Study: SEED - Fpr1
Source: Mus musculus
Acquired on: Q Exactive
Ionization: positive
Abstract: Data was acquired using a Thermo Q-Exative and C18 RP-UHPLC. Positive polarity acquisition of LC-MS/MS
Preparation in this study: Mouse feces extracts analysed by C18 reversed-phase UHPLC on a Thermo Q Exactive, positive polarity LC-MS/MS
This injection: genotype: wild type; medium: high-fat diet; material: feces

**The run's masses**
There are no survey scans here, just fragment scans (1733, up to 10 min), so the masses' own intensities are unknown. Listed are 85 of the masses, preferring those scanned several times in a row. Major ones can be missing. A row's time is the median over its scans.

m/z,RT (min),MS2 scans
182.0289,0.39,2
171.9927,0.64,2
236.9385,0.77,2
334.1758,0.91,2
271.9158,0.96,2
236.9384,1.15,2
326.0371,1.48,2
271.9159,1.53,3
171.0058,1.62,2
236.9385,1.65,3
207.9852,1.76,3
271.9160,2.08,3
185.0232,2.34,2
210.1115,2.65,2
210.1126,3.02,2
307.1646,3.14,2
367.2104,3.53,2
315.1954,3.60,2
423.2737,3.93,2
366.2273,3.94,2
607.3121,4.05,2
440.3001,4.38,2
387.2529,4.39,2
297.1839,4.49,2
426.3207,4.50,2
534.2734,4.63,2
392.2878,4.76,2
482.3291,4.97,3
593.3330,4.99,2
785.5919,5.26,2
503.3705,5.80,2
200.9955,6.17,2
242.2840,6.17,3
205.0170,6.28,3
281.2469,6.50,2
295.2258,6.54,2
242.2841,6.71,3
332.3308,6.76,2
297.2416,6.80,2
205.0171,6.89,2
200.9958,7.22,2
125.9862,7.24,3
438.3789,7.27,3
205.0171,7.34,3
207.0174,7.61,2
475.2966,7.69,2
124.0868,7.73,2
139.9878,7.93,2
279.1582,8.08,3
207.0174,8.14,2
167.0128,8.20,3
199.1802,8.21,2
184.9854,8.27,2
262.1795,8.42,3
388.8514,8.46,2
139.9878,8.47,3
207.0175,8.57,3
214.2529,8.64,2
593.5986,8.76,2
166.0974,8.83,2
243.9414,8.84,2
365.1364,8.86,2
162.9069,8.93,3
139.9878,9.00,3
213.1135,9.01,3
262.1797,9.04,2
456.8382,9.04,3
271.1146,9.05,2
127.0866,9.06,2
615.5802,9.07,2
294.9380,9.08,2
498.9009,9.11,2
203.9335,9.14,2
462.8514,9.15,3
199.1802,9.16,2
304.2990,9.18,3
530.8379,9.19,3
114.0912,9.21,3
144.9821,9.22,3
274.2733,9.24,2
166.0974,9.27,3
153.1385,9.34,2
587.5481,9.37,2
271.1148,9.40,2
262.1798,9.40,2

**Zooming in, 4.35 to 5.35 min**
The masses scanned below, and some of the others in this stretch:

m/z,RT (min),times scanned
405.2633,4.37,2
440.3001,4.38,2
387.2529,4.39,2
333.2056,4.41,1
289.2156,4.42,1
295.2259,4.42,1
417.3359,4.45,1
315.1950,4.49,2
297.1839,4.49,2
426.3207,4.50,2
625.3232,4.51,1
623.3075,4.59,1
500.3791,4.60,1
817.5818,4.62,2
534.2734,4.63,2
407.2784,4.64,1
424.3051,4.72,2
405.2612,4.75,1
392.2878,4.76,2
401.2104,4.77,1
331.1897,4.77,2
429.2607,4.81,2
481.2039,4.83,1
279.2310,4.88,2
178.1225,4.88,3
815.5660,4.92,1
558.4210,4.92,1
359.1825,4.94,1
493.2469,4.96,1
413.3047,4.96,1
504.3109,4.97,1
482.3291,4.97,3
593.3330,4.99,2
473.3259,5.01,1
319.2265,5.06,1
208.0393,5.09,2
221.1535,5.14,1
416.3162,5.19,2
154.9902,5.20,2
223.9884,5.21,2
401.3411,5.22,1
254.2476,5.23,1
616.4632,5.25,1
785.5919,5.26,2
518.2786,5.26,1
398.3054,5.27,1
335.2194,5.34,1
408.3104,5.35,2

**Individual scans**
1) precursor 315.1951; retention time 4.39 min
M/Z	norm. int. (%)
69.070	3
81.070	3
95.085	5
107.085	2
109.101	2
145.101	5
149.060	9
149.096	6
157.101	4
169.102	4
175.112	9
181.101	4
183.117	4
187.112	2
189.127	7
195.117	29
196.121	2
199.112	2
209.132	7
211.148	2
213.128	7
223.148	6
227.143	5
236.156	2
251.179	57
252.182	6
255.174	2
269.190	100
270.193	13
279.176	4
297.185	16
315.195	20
Ion formula C20H27O3+; adduct and structure open.
Fragment ions: 95.085: C7H11+; 145.101: C11H13+ loss of C9H14O3; 149.060: C9H9O2+ loss of C11H18O; 149.096: C10H13O+ loss of C10H14O2; 175.112: C12H15O+ loss of C8H12O2; 183.117: C14H15+ loss of C6H12O3; 189.127: C13H17O+ loss of C7H10O2; 195.117: C15H15+ loss of C5H12O3; 209.132: C16H17+ loss of C4H10O3; 213.128: C15H17O+ loss of C5H10O2; 223.148: C17H19+ loss of C3H8O3; 227.143: C16H19O+ loss of C4H8O2; 251.179: C19H23+ loss of CH2O2 + H2O; 269.190: C19H25O+ loss of CH2O2; 297.185: C20H25O2+ loss of H2O; 315.195: C20H27O3+ precursor

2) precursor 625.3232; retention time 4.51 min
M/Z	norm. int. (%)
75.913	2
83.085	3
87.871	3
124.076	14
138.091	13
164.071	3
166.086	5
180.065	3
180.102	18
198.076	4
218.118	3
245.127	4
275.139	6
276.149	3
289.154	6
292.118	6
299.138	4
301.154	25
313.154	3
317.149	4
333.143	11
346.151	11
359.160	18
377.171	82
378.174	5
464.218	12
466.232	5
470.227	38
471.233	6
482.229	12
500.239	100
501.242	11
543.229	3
Likely formula C33H44N4O8 ([M+H]+, ion C33H45N4O8+).
Fragment ions: 124.076: C7H10NO+; 138.091: C8H12NO+; 166.086: C9H12NO2+; 180.102: C10H14NO2+; 198.076: C9H12NO4+; 275.139: C15H19N2O3+; 289.154: C16H21N2O3+; 292.118: C15H18NO5+; 299.138: C17H19N2O3+; 301.154: C17H21N2O3+; 317.149: C17H21N2O4+; 333.143: C17H21N2O5+; 346.151: C15H24NO8+; 359.160: C19H23N2O5+; 377.171: C19H25N2O6+; 464.218: C26H30N3O5+ loss of C7H15NO3; 466.232: C26H32N3O5+ loss of C7H13NO3; 470.227: C25H32N3O6+ loss of C8H13NO2; 482.229: C26H32N3O6+ loss of C7H13NO2; 500.239: C26H34N3O7+ loss of C7H11NO

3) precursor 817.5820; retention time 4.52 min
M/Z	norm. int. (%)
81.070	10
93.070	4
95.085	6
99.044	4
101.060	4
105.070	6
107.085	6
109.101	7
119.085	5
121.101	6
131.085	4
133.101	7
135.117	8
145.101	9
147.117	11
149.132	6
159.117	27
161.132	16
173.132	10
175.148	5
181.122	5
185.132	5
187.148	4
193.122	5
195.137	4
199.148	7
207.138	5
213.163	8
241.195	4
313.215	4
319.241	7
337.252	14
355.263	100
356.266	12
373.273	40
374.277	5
Ion formula C48H81O10+; adduct and structure open.
Fragment ions: 81.070: C6H9+; 93.070: C7H9+; 95.085: C7H11+; 105.070: C8H9+; 107.085: C8H11+; 109.101: C8H13+; 119.085: C9H11+; 121.101: C9H13+; 131.085: C10H11+; 133.101: C10H13+; 135.117: C10H15+; 145.101: C11H13+; 147.117: C11H15+; 149.132: C11H17+; 159.117: C12H15+; 161.132: C12H17+; 173.132: C13H17+; 175.148: C13H19+; 181.122: C11H17O2+; 185.132: C14H17+; 193.122: C12H17O2+; 195.137: C12H19O2+; 199.148: C15H19+; 207.138: C13H19O2+; 213.163: C16H21+; 319.241: C24H31+; 337.252: C24H33O+; 355.263: C24H35O2+; 373.273: C24H37O3+

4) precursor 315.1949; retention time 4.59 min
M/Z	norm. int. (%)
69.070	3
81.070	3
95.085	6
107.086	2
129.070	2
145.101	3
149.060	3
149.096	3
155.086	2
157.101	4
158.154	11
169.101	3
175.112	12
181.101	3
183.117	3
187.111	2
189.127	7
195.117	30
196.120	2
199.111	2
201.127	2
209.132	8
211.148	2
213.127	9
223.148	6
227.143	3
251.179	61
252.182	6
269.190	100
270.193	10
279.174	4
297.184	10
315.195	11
Ion formula C20H27O3+; adduct and structure open.
Fragment ions: 95.085: C7H11+; 175.112: C12H15O+ loss of C8H12O2; 189.127: C13H17O+ loss of C7H10O2; 195.117: C15H15+ loss of C5H12O3; 209.132: C16H17+ loss of C4H10O3; 213.127: C15H17O+ loss of C5H10O2; 223.148: C17H19+ loss of C3H8O3; 251.179: C19H23+ loss of CH2O2 + H2O; 269.190: C19H25O+ loss of CH2O2; 297.184: C20H25O2+ loss of H2O; 315.195: C20H27O3+ precursor

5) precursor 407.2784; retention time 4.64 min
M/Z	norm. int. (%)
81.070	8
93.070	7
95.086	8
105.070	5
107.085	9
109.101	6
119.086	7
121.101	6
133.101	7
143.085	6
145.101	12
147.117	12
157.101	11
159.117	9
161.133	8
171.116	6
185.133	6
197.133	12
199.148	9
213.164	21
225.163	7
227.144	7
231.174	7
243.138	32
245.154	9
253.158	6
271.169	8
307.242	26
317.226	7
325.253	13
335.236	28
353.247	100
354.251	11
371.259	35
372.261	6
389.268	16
Neutral formula C24H38O5 ([M+H]+); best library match 3-alpha-7-beta-12-keto, SMILES CC(CCC(=O)O)C1CCC2C3C(O)CC4CC(O)CCC4(C)C3CC(=O)C12C.
Fragment ions: 81.070: C6H9+; 93.070: C7H9+; 95.086: C7H11+; 105.070: C8H9+; 107.085: C8H11+; 109.101: C8H13+; 119.086: C9H11+; 121.101: C9H13+; 133.101: C10H13+; 143.085: C11H11+; 145.101: C11H13+; 147.117: C11H15+; 157.101: C12H13+; 159.117: C12H15+; 161.133: C12H17+; 171.116: C13H15+; 185.133: C14H17+; 197.133: C15H17+; 199.148: C15H19+; 213.164: C16H21+ loss of C8H18O5; 231.174: C16H23O+ loss of C8H16O4; 245.154: C16H21O2+ loss of C8H18O3; 307.242: C23H31+; 317.226: C24H29+; 325.253: C23H33O+; 335.236: C24H31O+; 353.247: C24H33O2+ loss of 3 H2O; 371.259: C24H35O3+ loss of 2 H2O; 389.268: C24H37O4+ loss of H2O

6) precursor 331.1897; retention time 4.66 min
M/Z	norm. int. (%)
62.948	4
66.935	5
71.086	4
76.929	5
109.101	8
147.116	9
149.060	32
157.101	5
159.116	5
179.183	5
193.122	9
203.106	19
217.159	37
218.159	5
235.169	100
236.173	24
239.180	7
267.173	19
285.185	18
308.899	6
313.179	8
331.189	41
Ion formula C20H27O4+; adduct and structure open.
Fragment ions: 109.101: C8H13+; 147.116: C11H15+ loss of C9H12O4; 149.060: C9H9O2+ loss of C11H18O2; 157.101: C12H13+ loss of C8H14O4; 159.116: C12H15+ loss of C8H12O4; 193.122: C12H17O2+ loss of C8H10O2; 203.106: C13H15O2+ loss of C7H12O2; 217.159: C15H21O+ loss of C5H6O3; 235.169: C15H23O2+ loss of C5H4O2; 239.180: C18H23+ loss of C2H4O4; 267.173: C19H23O+ loss of CH2O2 + H2O; 285.185: C19H25O2+ loss of CH2O2; 313.179: C20H25O3+ loss of H2O; 331.189: C20H27O4+ precursor

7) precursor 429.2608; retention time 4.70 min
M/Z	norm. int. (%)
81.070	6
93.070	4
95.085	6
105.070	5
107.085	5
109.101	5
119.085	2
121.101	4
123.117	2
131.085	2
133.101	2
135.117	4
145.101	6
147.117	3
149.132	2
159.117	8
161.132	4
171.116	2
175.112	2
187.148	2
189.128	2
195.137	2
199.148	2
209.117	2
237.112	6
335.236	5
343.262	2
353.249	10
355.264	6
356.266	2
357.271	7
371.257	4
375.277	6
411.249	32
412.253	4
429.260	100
Likely formula C24H38O5 ([M+Na]+, ion C24H38NaO5+).
Fragment ions: 81.070: C6H9+; 93.070: C7H9+; 95.085: C7H11+; 105.070: C8H9+; 107.085: C8H11+; 109.101: C8H13+; 119.085: C9H11+; 121.101: C9H13+; 123.117: C9H15+; 131.085: C10H11+; 133.101: C10H13+; 135.117: C10H15+; 145.101: C11H13+; 147.117: C11H15+; 149.132: C11H17+; 159.117: C12H15+; 161.132: C12H17+; 171.116: C13H15+; 175.112: C12H15O+; 187.148: C14H19+; 189.128: C13H17O+; 195.137: C12H19O2+; 199.148: C15H19+; 209.117: C12H17O3+; 237.112: C13H17O4+ loss of C11H21NaO; 343.262: C21H36NaO2+ loss of C3H2O3; 353.249: C24H33O2+; 355.264: C24H35O2+; 411.249: C24H36NaO4+ loss of H2O; 429.260: C24H38NaO5+ precursor
Chance of each structure for C24H38O5 [M+Na]+: 0.10 3alpha,12beta-Dihydroxy-11-oxo-5beta-cholan-24-oic Acid, CC(CCC(=O)O)C1CCC2C3CCC4CC(O)CCC4(C)C3C(=O)C(O)C12C; 0.09 CC(CCC(=O)O)C1CCC2C3C(O)C(=O)C4CC(O)CCC4(C)C3CCC12C; 0.09 3alpha,9alpha-Dihydroxy-11-oxo-5beta-cholan-24-oic Acid, CC(CCC(=O)O)C1CCC2C3CCC4CC(O)CCC4(C)C3(O)C(=O)CC12C; 0.72 not listed

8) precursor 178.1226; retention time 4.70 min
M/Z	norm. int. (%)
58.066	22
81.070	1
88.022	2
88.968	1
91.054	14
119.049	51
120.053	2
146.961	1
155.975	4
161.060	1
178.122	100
Ion formula C11H16NO+; adduct and structure open.
Fragment ions: 58.066: C3H8N+ loss of C8H8O; 91.054: C7H7+ loss of C4H9NO; 119.049: C8H7O+ loss of C3H9N; 178.122: C11H16NO+ precursor
Chance of each structure for C11H16NO [M]+: 0.34 (3-formylphenyl)methyl-trimethylazanium, C[N+](C)(C)Cc1cccc(C=O)c1; 0.27 (2-formylphenyl)methyl-trimethylazanium, C[N+](C)(C)Cc1ccccc1C=O; 0.16 trimethyl(phenacyl)azanium, C[N+](C)(C)CC(=O)c1ccccc1; 0.04 (4-formylphenyl)methyl-trimethylazanium, C[N+](C)(C)Cc1ccc(C=O)cc1; 0.19 not listed

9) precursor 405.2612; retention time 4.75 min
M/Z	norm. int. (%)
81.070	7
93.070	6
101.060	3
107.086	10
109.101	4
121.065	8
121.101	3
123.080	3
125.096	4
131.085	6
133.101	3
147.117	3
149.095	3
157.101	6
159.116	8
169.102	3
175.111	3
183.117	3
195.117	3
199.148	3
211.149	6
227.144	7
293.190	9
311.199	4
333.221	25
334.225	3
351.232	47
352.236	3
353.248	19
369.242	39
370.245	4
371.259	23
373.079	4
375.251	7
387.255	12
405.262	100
Likely formula C24H36O5 ([M+H]+, ion C24H37O5+).
Fragment ions: 81.070: C6H9+; 93.070: C7H9+; 101.060: C5H9O2+; 107.086: C8H11+; 109.101: C8H13+; 121.065: C8H9O+; 121.101: C9H13+; 123.080: C8H11O+; 125.096: C8H13O+; 131.085: C10H11+; 133.101: C10H13+; 147.117: C11H15+; 149.095: C10H13O+; 157.101: C12H13+; 159.116: C12H15+; 169.102: C13H13+; 175.111: C12H15O+; 183.117: C14H15+; 195.117: C15H15+; 199.148: C15H19+; 211.149: C16H19+ loss of C8H18O5; 293.190: C21H25O+; 311.199: C21H27O2+; 333.221: C24H29O+; 351.232: C24H31O2+ loss of 3 H2O; 369.242: C24H33O3+ loss of 2 H2O; 405.262: C24H37O5+ precursor
Chance of each structure for C24H36O5 [M+H]+: 0.12 7beta-hydroxy-3,12-dioxo-5beta-cholan-24-oate, CC(CCC(=O)O)C1CCC2C3C(O)CC4CC(=O)CCC4(C)C3CC(=O)C12C; 0.04 3alpha,12alpha-Dihydroxy-6-oxo-5beta-chol-7-en-24-oic Acid, CC(CCC(=O)O)C1CCC2C3=CC(=O)C4CC(O)CCC4(C)C3CC(O)C21C; 0.84 not listed

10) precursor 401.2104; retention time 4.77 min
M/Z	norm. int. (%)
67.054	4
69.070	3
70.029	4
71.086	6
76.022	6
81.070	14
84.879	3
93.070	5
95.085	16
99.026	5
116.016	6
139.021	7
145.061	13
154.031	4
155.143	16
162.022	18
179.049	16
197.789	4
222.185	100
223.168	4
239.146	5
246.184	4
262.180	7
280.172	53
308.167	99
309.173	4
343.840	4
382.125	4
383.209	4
Likely formula C19H32N2O5S ([M+H]+, ion C19H33N2O5S+).
Fragment ions: 70.029: C3H4NO+; 71.086: C5H11+; 76.022: C2H6NS+; 81.070: C6H9+; 93.070: C7H9+; 95.085: C7H11+; 99.026: C5H7S+; 116.016: C4H6NOS+; 139.021: C7H7OS+; 145.061: C5H9N2O3+; 155.143: C10H19O+; 162.022: C5H8NO3S+; 222.185: C14H24NO+ loss of C5H9NO4S; 239.146: C14H23OS+ loss of C5H10N2O4; 246.184: C16H24NO+ loss of C3H9NO4S; 262.180: C16H24NO2+ loss of C3H9NO3S; 280.172: C16H26NOS+ loss of C3H7NO4; 308.167: C17H26NO2S+ loss of C2H7NO3

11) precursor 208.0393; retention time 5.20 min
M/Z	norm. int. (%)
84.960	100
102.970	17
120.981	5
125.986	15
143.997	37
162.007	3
Probably not a sample metabolite as such: calcium adduct ion, CaC7H10N3O2+.

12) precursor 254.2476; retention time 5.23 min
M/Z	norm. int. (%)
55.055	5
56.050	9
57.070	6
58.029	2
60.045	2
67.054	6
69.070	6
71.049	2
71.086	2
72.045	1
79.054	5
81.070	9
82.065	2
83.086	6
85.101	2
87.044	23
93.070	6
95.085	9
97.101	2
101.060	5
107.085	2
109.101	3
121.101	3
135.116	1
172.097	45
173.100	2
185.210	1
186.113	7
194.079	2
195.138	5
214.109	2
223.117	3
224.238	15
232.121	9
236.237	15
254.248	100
Best ion formula, uncertain: C16H32NO+.
Fragment ions: 55.055: C4H7+ loss of C12H25NO; 56.050: C3H6N+ loss of C13H26O; 57.070: C4H9+ loss of C12H23NO; 67.054: C5H7+ loss of C11H25NO; 69.070: C5H9+ loss of C11H23NO; 79.054: C6H7+; 81.070: C6H9+ loss of C10H23NO; 83.086: C6H11+ loss of C10H21NO; 85.101: C6H13+ loss of C10H19NO; 93.070: C7H9+; 95.085: C7H11+ loss of C9H21NO; 97.101: C7H13+ loss of C9H19NO; 107.085: C8H11+; 109.101: C8H13+ loss of C8H19NO; 121.101: C9H13+; 224.238: C15H30N+ loss of CH2O; 236.237: C16H30N+ loss of H2O; 254.248: C16H32NO+ precursor

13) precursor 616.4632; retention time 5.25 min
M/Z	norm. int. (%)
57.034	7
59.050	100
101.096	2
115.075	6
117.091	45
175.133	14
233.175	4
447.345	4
Likely PPG (10), CC(O)COC(C)COC(C)COC(C)COC(C)COC(C)COC(C)COC(C)COC(C)COC(C)CO (C30H62O11, [M+NH4]+).
Fragment ions: 57.034: C3H5O+; 59.050: C3H7O+; 115.075: C6H11O2+; 117.091: C6H13O2+; 175.133: C9H19O3+
Chance of each structure for C30H62O11 [M+NH4]+: 0.81 PPG (10), CC(O)COC(C)COC(C)COC(C)COC(C)COC(C)COC(C)COC(C)COC(C)COC(C)CO; 0.06 CC(O)COC(C)COC(C)COC(C)COC(C)COCC(C)OCC(C)OCC(C)OCC(C)OCC(C)O; 0.13 not listed

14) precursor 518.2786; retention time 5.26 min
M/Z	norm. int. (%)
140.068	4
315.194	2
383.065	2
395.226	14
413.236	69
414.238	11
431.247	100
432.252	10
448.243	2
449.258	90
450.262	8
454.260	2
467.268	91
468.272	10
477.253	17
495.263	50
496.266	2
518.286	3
Candidate ion formulas, none certain: C25H44NO8S+ 0.09.

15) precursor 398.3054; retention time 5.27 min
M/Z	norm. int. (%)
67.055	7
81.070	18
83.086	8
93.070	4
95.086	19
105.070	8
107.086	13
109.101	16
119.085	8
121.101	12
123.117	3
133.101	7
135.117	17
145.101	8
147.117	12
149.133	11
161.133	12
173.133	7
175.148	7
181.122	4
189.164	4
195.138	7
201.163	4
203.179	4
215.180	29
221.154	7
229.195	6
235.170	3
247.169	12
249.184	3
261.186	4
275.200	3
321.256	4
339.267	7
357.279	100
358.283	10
Best ion formula, uncertain: C26H40NO2+.
Fragment ions: 67.055: C5H7+; 81.070: C6H9+; 83.086: C6H11+; 93.070: C7H9+; 95.086: C7H11+; 105.070: C8H9+; 107.086: C8H11+; 109.101: C8H13+; 119.085: C9H11+; 121.101: C9H13+; 133.101: C10H13+; 135.117: C10H15+; 145.101: C11H13+; 147.117: C11H15+; 149.133: C11H17+; 161.133: C12H17+; 173.133: C13H17+; 175.148: C13H19+; 189.164: C14H21+; 195.138: C12H19O2+; 201.163: C15H21+ loss of C11H19NO2; 215.180: C16H23+ loss of C10H17NO2; 221.154: C14H21O2+ loss of C12H19N; 229.195: C17H25+ loss of C9H15NO2; 247.169: C16H23O2+ loss of C10H17N; 339.267: C24H35O+ loss of C2H5NO; 357.279: C24H37O2+ loss of C2H3N
Chance of each structure for C26H43NO4 [M+H-2H2O]+: 0.10 CC(=O)NC1CC2CC(O)CCC2(C)C2CCC3(C)C(C(C)CCC(=O)O)CCC3C12; 0.07 CC(=O)NC1CCC2(C)C(C1)CC(O)C1C2CCC2(C)C(C(C)CCC(=O)O)CCC12 (in silico); 0.83 not listed

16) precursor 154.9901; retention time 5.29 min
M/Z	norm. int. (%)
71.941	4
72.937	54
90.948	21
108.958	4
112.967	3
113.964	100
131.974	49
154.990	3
Reads as inorganic or metal-containing ion.

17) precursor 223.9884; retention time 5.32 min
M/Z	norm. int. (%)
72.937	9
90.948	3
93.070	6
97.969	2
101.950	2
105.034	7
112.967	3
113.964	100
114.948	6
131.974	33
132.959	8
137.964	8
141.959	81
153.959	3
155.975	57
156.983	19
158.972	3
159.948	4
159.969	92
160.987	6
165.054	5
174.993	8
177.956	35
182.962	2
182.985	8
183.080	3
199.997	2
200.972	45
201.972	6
Reads as inorganic or metal-containing ion.

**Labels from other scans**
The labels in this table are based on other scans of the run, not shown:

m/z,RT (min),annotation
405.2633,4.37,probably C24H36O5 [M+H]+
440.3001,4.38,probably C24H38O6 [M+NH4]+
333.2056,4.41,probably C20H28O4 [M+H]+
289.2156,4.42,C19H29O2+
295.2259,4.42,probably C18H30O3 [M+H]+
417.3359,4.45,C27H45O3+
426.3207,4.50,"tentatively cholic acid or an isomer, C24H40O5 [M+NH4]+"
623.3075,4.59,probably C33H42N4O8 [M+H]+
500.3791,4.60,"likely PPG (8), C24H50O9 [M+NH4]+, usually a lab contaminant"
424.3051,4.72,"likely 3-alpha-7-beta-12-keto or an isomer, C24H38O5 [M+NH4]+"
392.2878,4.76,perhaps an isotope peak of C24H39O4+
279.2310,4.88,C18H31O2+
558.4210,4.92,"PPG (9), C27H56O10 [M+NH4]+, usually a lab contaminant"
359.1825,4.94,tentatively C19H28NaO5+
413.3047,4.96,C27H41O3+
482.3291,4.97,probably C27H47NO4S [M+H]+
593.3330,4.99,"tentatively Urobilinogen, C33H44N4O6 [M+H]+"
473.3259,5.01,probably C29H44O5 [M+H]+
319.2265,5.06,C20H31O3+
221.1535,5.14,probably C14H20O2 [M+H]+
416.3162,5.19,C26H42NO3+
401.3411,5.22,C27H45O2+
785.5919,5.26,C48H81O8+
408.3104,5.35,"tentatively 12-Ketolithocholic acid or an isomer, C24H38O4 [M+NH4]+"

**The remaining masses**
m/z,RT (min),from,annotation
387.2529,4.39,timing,probably [M+H-H2O]+ of the molecule that gives 405.2633 (C24H36O5)
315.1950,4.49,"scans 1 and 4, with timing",probably [M+H-H2O]+ of the molecule that gives 333.2056 (C20H28O4)
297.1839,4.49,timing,probably [M+H-2H2O]+ of the molecule that gives 333.2056 (C20H28O4)
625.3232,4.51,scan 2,probably C33H44N4O8 [M+H]+
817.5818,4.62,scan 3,C48H81O10+
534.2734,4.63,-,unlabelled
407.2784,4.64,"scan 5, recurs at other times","putatively 3-alpha-7-beta-12-keto, C24H38O5 [M+H]+ (perhaps background, or a peak's tail)"
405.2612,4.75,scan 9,probably C24H36O5 [M+H]+
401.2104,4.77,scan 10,probably C19H32N2O5S [M+H]+
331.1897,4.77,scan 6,C20H27O4+
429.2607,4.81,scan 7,probably C24H38O5 [M+Na]+
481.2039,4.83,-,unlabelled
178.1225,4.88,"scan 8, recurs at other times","C11H16NO+ (perhaps background, or a peak's tail)"
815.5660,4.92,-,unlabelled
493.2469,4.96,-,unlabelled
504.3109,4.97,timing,probably [M+Na]+ of the molecule that gives 482.3291 (C27H47NO4S)
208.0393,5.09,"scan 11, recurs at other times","probably a calcium adduct ion (perhaps background, or a peak's tail)"
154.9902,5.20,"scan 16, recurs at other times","probably an inorganic or metal-containing ion (perhaps background, or a peak's tail)"
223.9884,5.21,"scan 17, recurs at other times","probably an inorganic or metal-containing ion (perhaps background, or a peak's tail)"
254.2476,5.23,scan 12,tentatively C16H32NO+
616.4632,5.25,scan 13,"likely PPG (10), C30H62O11 [M+NH4]+, usually a lab contaminant"
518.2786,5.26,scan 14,unlabelled
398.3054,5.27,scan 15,tentatively C26H40NO2+
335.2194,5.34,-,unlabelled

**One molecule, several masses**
- At 4.37 min, 2 masses probably come from one molecule, C24H36O5: 405.2633 [M+H]+ and 387.2529 [M+H-H2O]+.
- At 4.41 min, 3 masses probably come from one molecule, C20H28O4: 333.2056 [M+H]+, 315.1950 [M+H-H2O]+ and 297.1839 [M+H-2H2O]+.
- At 4.97 min, 2 masses probably come from one molecule, C27H47NO4S: 482.3291 [M+H]+ and 504.3109 [M+Na]+.